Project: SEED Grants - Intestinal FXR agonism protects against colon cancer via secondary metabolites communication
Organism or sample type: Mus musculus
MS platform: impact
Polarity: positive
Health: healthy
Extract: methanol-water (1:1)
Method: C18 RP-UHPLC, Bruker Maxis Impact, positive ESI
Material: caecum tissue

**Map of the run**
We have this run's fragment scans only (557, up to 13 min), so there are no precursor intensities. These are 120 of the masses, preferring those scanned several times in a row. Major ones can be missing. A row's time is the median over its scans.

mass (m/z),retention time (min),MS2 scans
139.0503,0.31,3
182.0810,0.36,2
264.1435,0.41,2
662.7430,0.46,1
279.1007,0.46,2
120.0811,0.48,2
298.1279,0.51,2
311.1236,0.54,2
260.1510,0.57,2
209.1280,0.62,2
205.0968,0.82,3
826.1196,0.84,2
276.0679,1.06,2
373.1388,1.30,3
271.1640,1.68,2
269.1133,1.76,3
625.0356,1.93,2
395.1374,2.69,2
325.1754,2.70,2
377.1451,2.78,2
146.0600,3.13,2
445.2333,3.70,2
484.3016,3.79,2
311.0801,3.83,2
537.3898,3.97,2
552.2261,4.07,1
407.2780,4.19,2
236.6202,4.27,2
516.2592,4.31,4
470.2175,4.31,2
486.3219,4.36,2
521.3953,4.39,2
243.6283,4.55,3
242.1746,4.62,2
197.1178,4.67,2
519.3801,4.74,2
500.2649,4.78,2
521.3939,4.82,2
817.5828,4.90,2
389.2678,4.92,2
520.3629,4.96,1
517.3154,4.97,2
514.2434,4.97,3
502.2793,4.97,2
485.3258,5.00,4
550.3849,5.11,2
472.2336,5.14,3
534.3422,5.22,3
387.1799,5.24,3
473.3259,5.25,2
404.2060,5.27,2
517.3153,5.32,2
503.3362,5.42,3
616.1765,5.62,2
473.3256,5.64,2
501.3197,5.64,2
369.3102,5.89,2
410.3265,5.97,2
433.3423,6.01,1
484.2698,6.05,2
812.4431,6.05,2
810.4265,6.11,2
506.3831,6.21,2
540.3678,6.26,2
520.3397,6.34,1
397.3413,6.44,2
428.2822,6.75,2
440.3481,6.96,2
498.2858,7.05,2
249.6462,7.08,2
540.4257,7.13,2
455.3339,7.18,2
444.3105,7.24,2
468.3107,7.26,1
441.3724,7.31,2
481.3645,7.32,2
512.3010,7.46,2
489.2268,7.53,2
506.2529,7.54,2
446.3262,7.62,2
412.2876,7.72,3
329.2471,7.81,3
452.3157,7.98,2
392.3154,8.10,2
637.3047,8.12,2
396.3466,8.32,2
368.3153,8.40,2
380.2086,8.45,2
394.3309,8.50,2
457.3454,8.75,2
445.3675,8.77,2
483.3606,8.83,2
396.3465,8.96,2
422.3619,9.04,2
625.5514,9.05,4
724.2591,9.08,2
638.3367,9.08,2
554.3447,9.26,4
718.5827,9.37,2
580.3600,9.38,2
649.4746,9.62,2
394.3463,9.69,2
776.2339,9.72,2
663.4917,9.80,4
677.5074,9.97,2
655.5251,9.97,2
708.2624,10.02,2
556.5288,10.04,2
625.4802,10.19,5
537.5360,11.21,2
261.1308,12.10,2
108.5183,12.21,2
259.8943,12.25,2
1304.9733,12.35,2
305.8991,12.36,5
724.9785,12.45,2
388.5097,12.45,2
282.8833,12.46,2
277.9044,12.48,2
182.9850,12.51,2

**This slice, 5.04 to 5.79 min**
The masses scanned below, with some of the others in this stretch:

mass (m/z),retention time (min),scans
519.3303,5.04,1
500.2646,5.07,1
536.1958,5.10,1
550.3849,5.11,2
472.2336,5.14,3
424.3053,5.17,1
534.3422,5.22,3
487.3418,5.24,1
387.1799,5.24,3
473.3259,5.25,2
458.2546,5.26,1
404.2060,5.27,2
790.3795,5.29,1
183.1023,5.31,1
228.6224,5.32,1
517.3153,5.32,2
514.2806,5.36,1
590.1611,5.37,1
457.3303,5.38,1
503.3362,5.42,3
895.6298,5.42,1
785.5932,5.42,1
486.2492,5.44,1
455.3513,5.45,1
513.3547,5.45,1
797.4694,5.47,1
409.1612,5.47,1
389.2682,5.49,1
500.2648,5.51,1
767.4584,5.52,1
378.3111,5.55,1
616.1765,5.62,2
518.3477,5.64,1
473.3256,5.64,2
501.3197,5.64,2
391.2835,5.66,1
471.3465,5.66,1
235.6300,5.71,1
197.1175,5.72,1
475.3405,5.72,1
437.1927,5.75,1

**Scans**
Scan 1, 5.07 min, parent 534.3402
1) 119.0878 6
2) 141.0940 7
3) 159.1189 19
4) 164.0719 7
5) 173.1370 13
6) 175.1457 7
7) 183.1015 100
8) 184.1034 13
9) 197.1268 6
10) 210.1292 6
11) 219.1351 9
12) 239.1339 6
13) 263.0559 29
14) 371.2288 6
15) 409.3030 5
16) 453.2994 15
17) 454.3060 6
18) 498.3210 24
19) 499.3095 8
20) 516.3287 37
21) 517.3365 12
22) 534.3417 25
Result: Ion formula probably C30H48NO7+. A better scan would help confirm this.
Peak formulas, by exact mass: 534.3417 = C30H48NO7+ precursor | 498.3210 = C30H44NO5+ | 453.2994 = C29H41O4+ | 183.1015 = C10H15O3+

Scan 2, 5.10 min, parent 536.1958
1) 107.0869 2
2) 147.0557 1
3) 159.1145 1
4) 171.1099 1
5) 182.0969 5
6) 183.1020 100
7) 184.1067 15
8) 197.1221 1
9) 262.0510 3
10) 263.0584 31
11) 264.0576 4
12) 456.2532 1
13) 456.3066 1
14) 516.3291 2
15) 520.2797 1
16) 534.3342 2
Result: No annotation.

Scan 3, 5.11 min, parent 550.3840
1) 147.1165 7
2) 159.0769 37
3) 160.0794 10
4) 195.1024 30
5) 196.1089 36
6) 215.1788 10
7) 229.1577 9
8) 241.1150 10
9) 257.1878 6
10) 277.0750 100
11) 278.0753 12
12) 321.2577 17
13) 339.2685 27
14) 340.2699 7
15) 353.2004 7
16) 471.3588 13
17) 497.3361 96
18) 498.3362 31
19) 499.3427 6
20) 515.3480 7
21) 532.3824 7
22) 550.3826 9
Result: Ion formula C30H52N3O6+; adduct and structure open. Likely class: Steroids and steroid derivatives.
Peak formulas, by exact mass: 550.3826 = C30H52N3O6+ precursor | 515.3480 = C30H47N2O5+ | 497.3361 = C30H45N2O4+ | 471.3588 = C29H47N2O3+ | 339.2685 = C24H35O+ | 229.1577 = C16H21O+ | 215.1788 = C16H23+ | 195.1024 = C11H15O3+ | 159.0769 = C6H11N2O3+ | 147.1165 = C11H15+

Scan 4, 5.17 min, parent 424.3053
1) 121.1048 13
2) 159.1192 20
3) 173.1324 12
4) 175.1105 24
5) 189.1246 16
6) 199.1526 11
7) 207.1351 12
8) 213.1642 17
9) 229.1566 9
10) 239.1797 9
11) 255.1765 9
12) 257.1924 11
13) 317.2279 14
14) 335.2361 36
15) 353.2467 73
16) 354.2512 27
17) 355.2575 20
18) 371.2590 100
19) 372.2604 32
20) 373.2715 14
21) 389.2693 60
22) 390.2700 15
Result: C24H42NO5+; most likely C24H38O5 as [M+NH4]+. No structure assigned. Likely class: Steroids and steroid derivatives.
Peak formulas, by exact mass: 389.2693 = C24H37O4+ | 371.2590 = C24H35O3+ | 353.2467 = C24H33O2+ | 335.2361 = C24H31O+ | 213.1642 = C16H21+ | 173.1324 = C13H17+
Chance of each structure for C24H38O5 [M+NH4]+: 3-alpha-7-beta-12-keto, CC(CCC(=O)O)C1CCC2C3C(O)CC4CC(O)CCC4(C)C3CC(=O)C12C, p=23% | 7-Ketodeoxycholic acid, CC(CCC(=O)O)C1CCC2C3C(=O)CC4CC(O)CCC4(C)C3CC(O)C12C, p=10% | 3beta,7alpha,12alpha-Trihydroxychol-5-en-24-oic Acid, CC(CCC(=O)O)C1CCC2C3C(O)C=C4CC(O)CCC4(C)C3CC(O)C12C, p=6% | 3-Dehydrocholic acid, CC(CCC(=O)O)C1CCC2C3C(O)CC4CC(=O)CCC4(C)C3CC(O)C12C, p=5% | CC(CCC(=O)O)C1CCC2C3OC(=O)CC4CC(O)CCC4(C)C3CCC12C, p=3% | none of these, p=53%

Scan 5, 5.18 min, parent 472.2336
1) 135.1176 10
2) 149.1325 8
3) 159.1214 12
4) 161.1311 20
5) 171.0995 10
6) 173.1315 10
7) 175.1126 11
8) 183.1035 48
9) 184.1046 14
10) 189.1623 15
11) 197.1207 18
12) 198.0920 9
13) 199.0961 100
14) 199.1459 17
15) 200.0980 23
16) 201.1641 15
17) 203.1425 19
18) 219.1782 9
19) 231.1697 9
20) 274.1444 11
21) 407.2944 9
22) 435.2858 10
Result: Fragments with one fitting formula: 149.1325 C11H17+.

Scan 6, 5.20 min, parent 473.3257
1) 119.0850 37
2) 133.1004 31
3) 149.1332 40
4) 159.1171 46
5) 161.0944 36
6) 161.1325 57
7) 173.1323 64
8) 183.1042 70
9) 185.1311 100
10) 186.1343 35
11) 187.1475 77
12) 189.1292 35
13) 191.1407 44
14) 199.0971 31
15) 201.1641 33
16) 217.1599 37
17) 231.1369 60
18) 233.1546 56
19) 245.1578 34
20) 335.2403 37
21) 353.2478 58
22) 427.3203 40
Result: Ion formula C29H45O5+; adduct and structure open. A better scan would help confirm this.

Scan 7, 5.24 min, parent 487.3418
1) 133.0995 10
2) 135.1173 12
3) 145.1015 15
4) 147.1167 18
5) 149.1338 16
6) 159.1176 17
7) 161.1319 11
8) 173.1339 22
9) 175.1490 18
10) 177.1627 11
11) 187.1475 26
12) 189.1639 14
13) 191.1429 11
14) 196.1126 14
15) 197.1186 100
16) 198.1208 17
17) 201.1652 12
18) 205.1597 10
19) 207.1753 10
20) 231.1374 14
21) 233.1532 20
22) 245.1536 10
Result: Ion formula C30H47O5+; adduct and structure open.

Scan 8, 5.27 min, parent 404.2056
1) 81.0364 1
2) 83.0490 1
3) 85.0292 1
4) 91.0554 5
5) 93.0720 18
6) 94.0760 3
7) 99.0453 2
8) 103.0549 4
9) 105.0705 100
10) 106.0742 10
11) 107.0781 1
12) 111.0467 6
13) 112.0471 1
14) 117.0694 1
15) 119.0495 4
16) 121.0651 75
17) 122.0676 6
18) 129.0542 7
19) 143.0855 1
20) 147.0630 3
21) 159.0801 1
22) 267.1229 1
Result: C22H30NO6+; most likely C22H26O6 as [M+NH4]+. No structure assigned.
Peak formulas, by exact mass: 129.0542 = C6H9O3+ | 121.0651 = C8H9O+ | 105.0705 = C8H9+ | 103.0549 = C8H7+
Chance of each structure for C22H26O6 [M+NH4]+: Cc1ccc(C2OC3COC(c4ccc(C)cc4)OC3C(C(O)CO)O2)cc1, p=47% | Cc1ccc(C2OCC(C(O)C(O)C3COC(c4ccc(C)cc4)O3)O2)cc1, p=9% | Cc1ccccc1C1OC2COC(c3ccccc3C)OC2C(C(O)CO)O1, p=4% | Cc1ccc(C2OCC(C3OC(c4ccc(C)cc4)OC3C(O)CO)O2)cc1, p=3% | none of these, p=37%

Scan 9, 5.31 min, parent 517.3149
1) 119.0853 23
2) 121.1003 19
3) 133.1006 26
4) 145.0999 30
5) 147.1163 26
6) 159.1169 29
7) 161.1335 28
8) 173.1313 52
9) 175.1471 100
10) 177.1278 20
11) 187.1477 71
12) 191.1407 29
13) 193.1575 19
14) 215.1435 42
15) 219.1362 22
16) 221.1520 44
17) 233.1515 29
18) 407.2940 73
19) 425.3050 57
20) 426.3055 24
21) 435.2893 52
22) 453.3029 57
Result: C30H45O7+; most likely C30H44O7 as [M+H]+. No structure assigned. Likely class: Prenol lipids.
Peak formulas, by exact mass: 435.2893 = C29H39O3+ | 425.3050 = C28H41O3+ | 407.2940 = C28H39O2+ | 215.1435 = C15H19O+ | 187.1477 = C14H19+ | 177.1278 = C12H17O+ | 175.1471 = C13H19+ | 159.1169 = C12H15+ | 147.1163 = C11H15+ | 133.1006 = C10H13+ | 121.1003 = C9H13+ | 119.0853 = C9H11+

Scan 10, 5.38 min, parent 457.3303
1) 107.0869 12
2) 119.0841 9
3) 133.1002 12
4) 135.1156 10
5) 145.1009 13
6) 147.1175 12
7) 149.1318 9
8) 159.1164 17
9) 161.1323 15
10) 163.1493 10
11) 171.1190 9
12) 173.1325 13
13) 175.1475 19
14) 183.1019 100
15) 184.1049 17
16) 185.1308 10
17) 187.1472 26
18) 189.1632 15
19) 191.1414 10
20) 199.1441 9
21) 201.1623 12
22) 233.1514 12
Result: Ion formula C29H45O4+; adduct and structure open.
Peak formulas, by exact mass: 189.1632 = C14H21+ | 187.1472 = C14H19+ | 183.1019 = C10H15O3+ | 175.1475 = C13H19+ | 173.1325 = C13H17+ | 161.1323 = C12H17+ | 159.1164 = C12H15+ | 149.1318 = C11H17+ | 147.1175 = C11H15+ | 145.1009 = C11H13+ | 133.1002 = C10H13+
Chance of each structure for C29H44O4 [M+H]+: 30-Norhederagenin, C=C1CCC2(C(=O)O)CCC3(C)C(=CCC4C5(C)CCC(O)C(C)(CO)C5CCC43C)C2C1, p=18% | none of these, p=82%

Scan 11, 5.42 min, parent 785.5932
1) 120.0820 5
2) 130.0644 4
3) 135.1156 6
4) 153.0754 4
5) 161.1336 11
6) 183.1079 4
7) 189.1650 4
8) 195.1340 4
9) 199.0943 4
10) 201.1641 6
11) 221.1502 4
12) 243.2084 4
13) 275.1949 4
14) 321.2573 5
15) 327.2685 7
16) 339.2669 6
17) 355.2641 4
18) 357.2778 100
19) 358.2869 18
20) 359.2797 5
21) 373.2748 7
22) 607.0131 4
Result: Ion formula C48H81O8+; adduct and structure open.
Peak formulas, by exact mass: 373.2748 = C24H37O3+ | 358.2869 = C24H38O2+• | 357.2778 = C24H37O2+ | 339.2669 = C24H35O+ | 327.2685 = C23H35O+ | 321.2573 = C24H33+ | 201.1641 = C15H21+ | 153.0754 = C5H13O5+

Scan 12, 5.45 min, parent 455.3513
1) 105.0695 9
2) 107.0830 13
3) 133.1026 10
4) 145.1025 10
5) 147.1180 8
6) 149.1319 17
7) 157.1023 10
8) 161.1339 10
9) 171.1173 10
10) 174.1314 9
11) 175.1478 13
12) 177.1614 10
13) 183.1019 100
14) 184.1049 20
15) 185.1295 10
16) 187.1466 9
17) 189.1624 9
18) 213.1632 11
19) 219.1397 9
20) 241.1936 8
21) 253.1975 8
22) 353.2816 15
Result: Ion formula C30H47O3+; adduct and structure open.
Peak formulas, by exact mass: 213.1632 = C16H21+ | 183.1019 = C10H15O3+ | 175.1478 = C13H19+ | 171.1173 = C13H15+ | 149.1319 = C11H17+ | 105.0695 = C8H9+
Chance of each structure for C30H46O3 [M+H]+: Abruslactone A, CC12CC(OC1=O)C1(C)CCC3(C)C(=CCC4C5(C)CCC(O)C(C)(C)C5CCC43C)C1C2, p=23% | Kuguacin J, C=C(C)C=CCC(C)C1CCC2(C)C3C(O)C=C4C(CCC(O)C4(C)C)C3(C=O)CCC12C, p=4% | C=C(C=O)C1CCC2(CO)CCC3(C)C(CCC4C5(C)CCC(=O)C(C)(C)C5CCC43C)C12, p=4% | none of these, p=69%

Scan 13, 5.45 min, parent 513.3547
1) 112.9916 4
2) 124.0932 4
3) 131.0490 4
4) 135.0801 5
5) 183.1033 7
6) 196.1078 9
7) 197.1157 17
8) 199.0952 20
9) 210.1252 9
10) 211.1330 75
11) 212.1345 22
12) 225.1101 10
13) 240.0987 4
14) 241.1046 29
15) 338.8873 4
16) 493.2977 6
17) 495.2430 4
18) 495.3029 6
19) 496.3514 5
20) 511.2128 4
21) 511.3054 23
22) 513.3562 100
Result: Ion formula probably C30H50NaO5+.
Peak formulas, by exact mass: 513.3562 = C30H50NaO5+ precursor | 241.1046 = C10H18NaO5+ | 225.1101 = C10H18NaO4+ | 211.1330 = C12H19O3+ | 210.1252 = C12H18O3+• | 135.0801 = C9H11O+ | 131.0490 = C9H7O+

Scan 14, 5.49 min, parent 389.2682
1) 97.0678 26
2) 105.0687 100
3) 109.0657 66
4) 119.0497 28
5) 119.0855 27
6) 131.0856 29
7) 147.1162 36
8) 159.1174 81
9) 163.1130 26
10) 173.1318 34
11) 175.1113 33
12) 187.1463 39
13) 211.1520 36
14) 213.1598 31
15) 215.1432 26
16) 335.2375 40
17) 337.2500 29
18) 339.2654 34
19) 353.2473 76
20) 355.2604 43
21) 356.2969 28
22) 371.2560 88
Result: C24H37O4+; most likely C24H36O4 as [M+H]+. No structure assigned.

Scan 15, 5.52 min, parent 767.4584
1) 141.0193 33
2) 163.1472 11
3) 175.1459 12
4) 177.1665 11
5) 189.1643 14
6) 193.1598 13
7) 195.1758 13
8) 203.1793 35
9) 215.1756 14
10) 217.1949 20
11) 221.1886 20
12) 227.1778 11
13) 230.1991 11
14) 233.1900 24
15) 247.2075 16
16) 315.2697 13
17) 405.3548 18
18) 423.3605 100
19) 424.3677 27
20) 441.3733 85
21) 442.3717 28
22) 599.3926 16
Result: Unknown.

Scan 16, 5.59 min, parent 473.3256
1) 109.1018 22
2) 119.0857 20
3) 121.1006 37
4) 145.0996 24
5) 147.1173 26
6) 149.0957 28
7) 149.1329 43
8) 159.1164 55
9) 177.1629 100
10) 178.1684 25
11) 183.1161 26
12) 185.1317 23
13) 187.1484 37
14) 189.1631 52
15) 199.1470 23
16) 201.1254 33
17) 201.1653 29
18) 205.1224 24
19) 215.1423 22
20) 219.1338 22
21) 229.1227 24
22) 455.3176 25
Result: C29H45O5+; most likely C29H44O5 as [M+H]+. No structure assigned.
Peak formulas, by exact mass: 229.1227 = C15H17O2+ | 215.1423 = C15H19O+ | 205.1224 = C13H17O2+ | 199.1470 = C15H19+ | 189.1631 = C14H21+ | 187.1484 = C14H19+ | 185.1317 = C14H17+ | 183.1161 = C14H15+ | 177.1629 = C13H21+ | 159.1164 = C12H15+ | 149.1329 = C11H17+ | 149.0957 = C10H13O+ | 147.1173 = C11H15+ | 121.1006 = C9H13+ | 119.0857 = C9H11+ | 109.1018 = C8H13+

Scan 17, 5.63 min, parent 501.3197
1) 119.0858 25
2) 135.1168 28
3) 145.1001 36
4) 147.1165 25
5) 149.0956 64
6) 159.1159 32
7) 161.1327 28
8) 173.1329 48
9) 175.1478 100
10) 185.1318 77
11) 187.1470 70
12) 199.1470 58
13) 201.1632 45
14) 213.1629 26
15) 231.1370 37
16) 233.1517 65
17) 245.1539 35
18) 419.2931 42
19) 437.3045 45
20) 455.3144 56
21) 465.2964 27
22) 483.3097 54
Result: Ion formula C30H45O6+; adduct and structure open.
Peak formulas, by exact mass: 483.3097 = C30H43O5+ | 455.3144 = C29H43O4+ | 437.3045 = C29H41O3+ | 419.2931 = C29H39O2+ | 245.1539 = C16H21O2+ | 231.1370 = C15H19O2+ | 213.1629 = C16H21+ | 201.1632 = C15H21+ | 187.1470 = C14H19+ | 185.1318 = C14H17+ | 175.1478 = C13H19+ | 173.1329 = C13H17+ | 161.1327 = C12H17+ | 159.1159 = C12H15+ | 149.0956 = C10H13O+ | 147.1165 = C11H15+ | 145.1001 = C11H13+ | 135.1168 = C10H15+ | 119.0858 = C9H11+

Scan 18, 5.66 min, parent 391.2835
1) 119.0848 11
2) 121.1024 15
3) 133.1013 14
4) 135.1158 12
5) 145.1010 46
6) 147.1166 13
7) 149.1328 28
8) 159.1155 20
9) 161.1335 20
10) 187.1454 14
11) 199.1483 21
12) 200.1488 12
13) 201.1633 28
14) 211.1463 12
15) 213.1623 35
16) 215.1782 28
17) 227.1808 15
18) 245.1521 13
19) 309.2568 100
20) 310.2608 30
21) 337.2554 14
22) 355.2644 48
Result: Level 2: 12-Ketolithocholic acid | C24H38O4 | [M+H]+ | CC(CCC(=O)O)C1CCC2C3CCC4CC(O)CCC4(C)C3CC(=O)C12C. Compound class: Lipids and lipid-like molecules / Steroids and steroid derivatives.
Peak formulas, by exact mass: 309.2568 = C23H33+ | 201.1633 = C15H21+ | 199.1483 = C15H19+ | 149.1328 = C11H17+ | 147.1166 = C11H15+ | 145.1010 = C11H13+ | 135.1158 = C10H15+ | 133.1013 = C10H13+ | 119.0848 = C9H11+

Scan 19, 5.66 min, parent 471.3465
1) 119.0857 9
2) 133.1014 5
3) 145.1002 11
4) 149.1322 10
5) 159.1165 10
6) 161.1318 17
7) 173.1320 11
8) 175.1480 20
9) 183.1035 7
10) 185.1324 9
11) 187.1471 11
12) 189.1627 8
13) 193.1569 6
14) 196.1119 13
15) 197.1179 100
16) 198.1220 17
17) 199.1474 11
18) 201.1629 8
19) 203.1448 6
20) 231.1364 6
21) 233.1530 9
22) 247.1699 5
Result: C30H47O4+; most likely C30H46O4 as [M+H]+. No structure assigned.
Peak formulas, by exact mass: 247.1699 = C16H23O2+ | 233.1530 = C15H21O2+ | 201.1629 = C15H21+ | 199.1474 = C15H19+ | 197.1179 = C11H17O3+ | 189.1627 = C14H21+ | 187.1471 = C14H19+ | 185.1324 = C14H17+ | 175.1480 = C13H19+ | 173.1320 = C13H17+ | 161.1318 = C12H17+ | 159.1165 = C12H15+ | 149.1322 = C11H17+ | 145.1002 = C11H13+ | 133.1014 = C10H13+ | 119.0857 = C9H11+

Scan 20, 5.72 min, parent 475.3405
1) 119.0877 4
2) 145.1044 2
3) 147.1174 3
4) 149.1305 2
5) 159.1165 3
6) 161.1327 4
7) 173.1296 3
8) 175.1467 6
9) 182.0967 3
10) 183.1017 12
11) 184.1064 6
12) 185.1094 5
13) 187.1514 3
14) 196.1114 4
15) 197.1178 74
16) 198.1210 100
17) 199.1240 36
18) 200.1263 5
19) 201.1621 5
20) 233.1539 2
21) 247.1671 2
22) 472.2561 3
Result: Ion formula C29H47O5+; adduct and structure open. A better scan would help confirm this. Much of the strong signal is not assigned to this ion.

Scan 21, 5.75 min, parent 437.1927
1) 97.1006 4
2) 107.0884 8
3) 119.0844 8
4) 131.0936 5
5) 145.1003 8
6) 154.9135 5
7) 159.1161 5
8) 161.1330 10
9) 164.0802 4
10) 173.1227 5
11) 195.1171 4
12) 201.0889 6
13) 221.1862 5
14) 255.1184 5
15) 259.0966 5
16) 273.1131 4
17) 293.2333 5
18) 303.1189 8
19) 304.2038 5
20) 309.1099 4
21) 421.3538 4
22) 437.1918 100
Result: Ion formula probably C24H30NaO6+.

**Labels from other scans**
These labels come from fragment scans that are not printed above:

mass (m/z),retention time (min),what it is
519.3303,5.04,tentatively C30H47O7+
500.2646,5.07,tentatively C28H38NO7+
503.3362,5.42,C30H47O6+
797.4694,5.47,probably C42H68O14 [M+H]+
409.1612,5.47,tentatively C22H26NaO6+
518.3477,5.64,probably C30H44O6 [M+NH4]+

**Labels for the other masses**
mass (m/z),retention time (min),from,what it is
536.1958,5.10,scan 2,unlabelled
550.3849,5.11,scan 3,C30H52N3O6+
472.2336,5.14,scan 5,unlabelled
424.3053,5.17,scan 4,probably C24H38O5 [M+NH4]+
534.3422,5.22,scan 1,tentatively C30H48NO7+
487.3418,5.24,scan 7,probably C30H47O5+
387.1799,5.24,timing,probably [M+H]+ of the molecule that gives 404.2060 (C22H26O6)
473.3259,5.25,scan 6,probably C29H45O5+
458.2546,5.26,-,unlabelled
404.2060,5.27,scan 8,probably C22H26O6 [M+NH4]+
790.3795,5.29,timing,probably [2M+NH4]+ of the molecule that gives 404.2060 (C22H26O6)
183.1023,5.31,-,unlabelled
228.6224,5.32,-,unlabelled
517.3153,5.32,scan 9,probably C30H44O7 [M+H]+
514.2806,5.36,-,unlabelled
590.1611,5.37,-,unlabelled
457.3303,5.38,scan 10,C29H45O4+
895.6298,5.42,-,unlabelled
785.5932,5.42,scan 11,C48H81O8+
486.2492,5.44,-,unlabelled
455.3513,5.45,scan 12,C30H47O3+
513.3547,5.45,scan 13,tentatively C30H50NaO5+
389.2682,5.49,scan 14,probably C24H36O4 [M+H]+
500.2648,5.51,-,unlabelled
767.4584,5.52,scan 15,unlabelled
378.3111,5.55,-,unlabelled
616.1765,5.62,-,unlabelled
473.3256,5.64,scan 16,probably C29H44O5 [M+H]+
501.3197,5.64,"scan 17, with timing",probably [M+H]+ of the molecule that gives 518.3477 (C30H44O6)
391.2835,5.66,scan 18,"putatively 12-Ketolithocholic acid, C24H38O4 [M+H]+"
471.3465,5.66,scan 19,probably C30H46O4 [M+H]+
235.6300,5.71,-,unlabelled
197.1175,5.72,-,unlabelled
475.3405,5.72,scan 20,probably C29H47O5+ (the spectrum may be mixed)
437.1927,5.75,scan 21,tentatively C24H30NaO6+

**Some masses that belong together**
- At 5.27 min, 3 masses probably come from one molecule, C22H26O6: 404.2060 [M+NH4]+, 387.1799 [M+H]+ and 790.3795 [2M+NH4]+.
- At 5.64 min, 2 masses probably come from one molecule, C30H44O6: 518.3477 [M+NH4]+ and 501.3197 [M+H]+.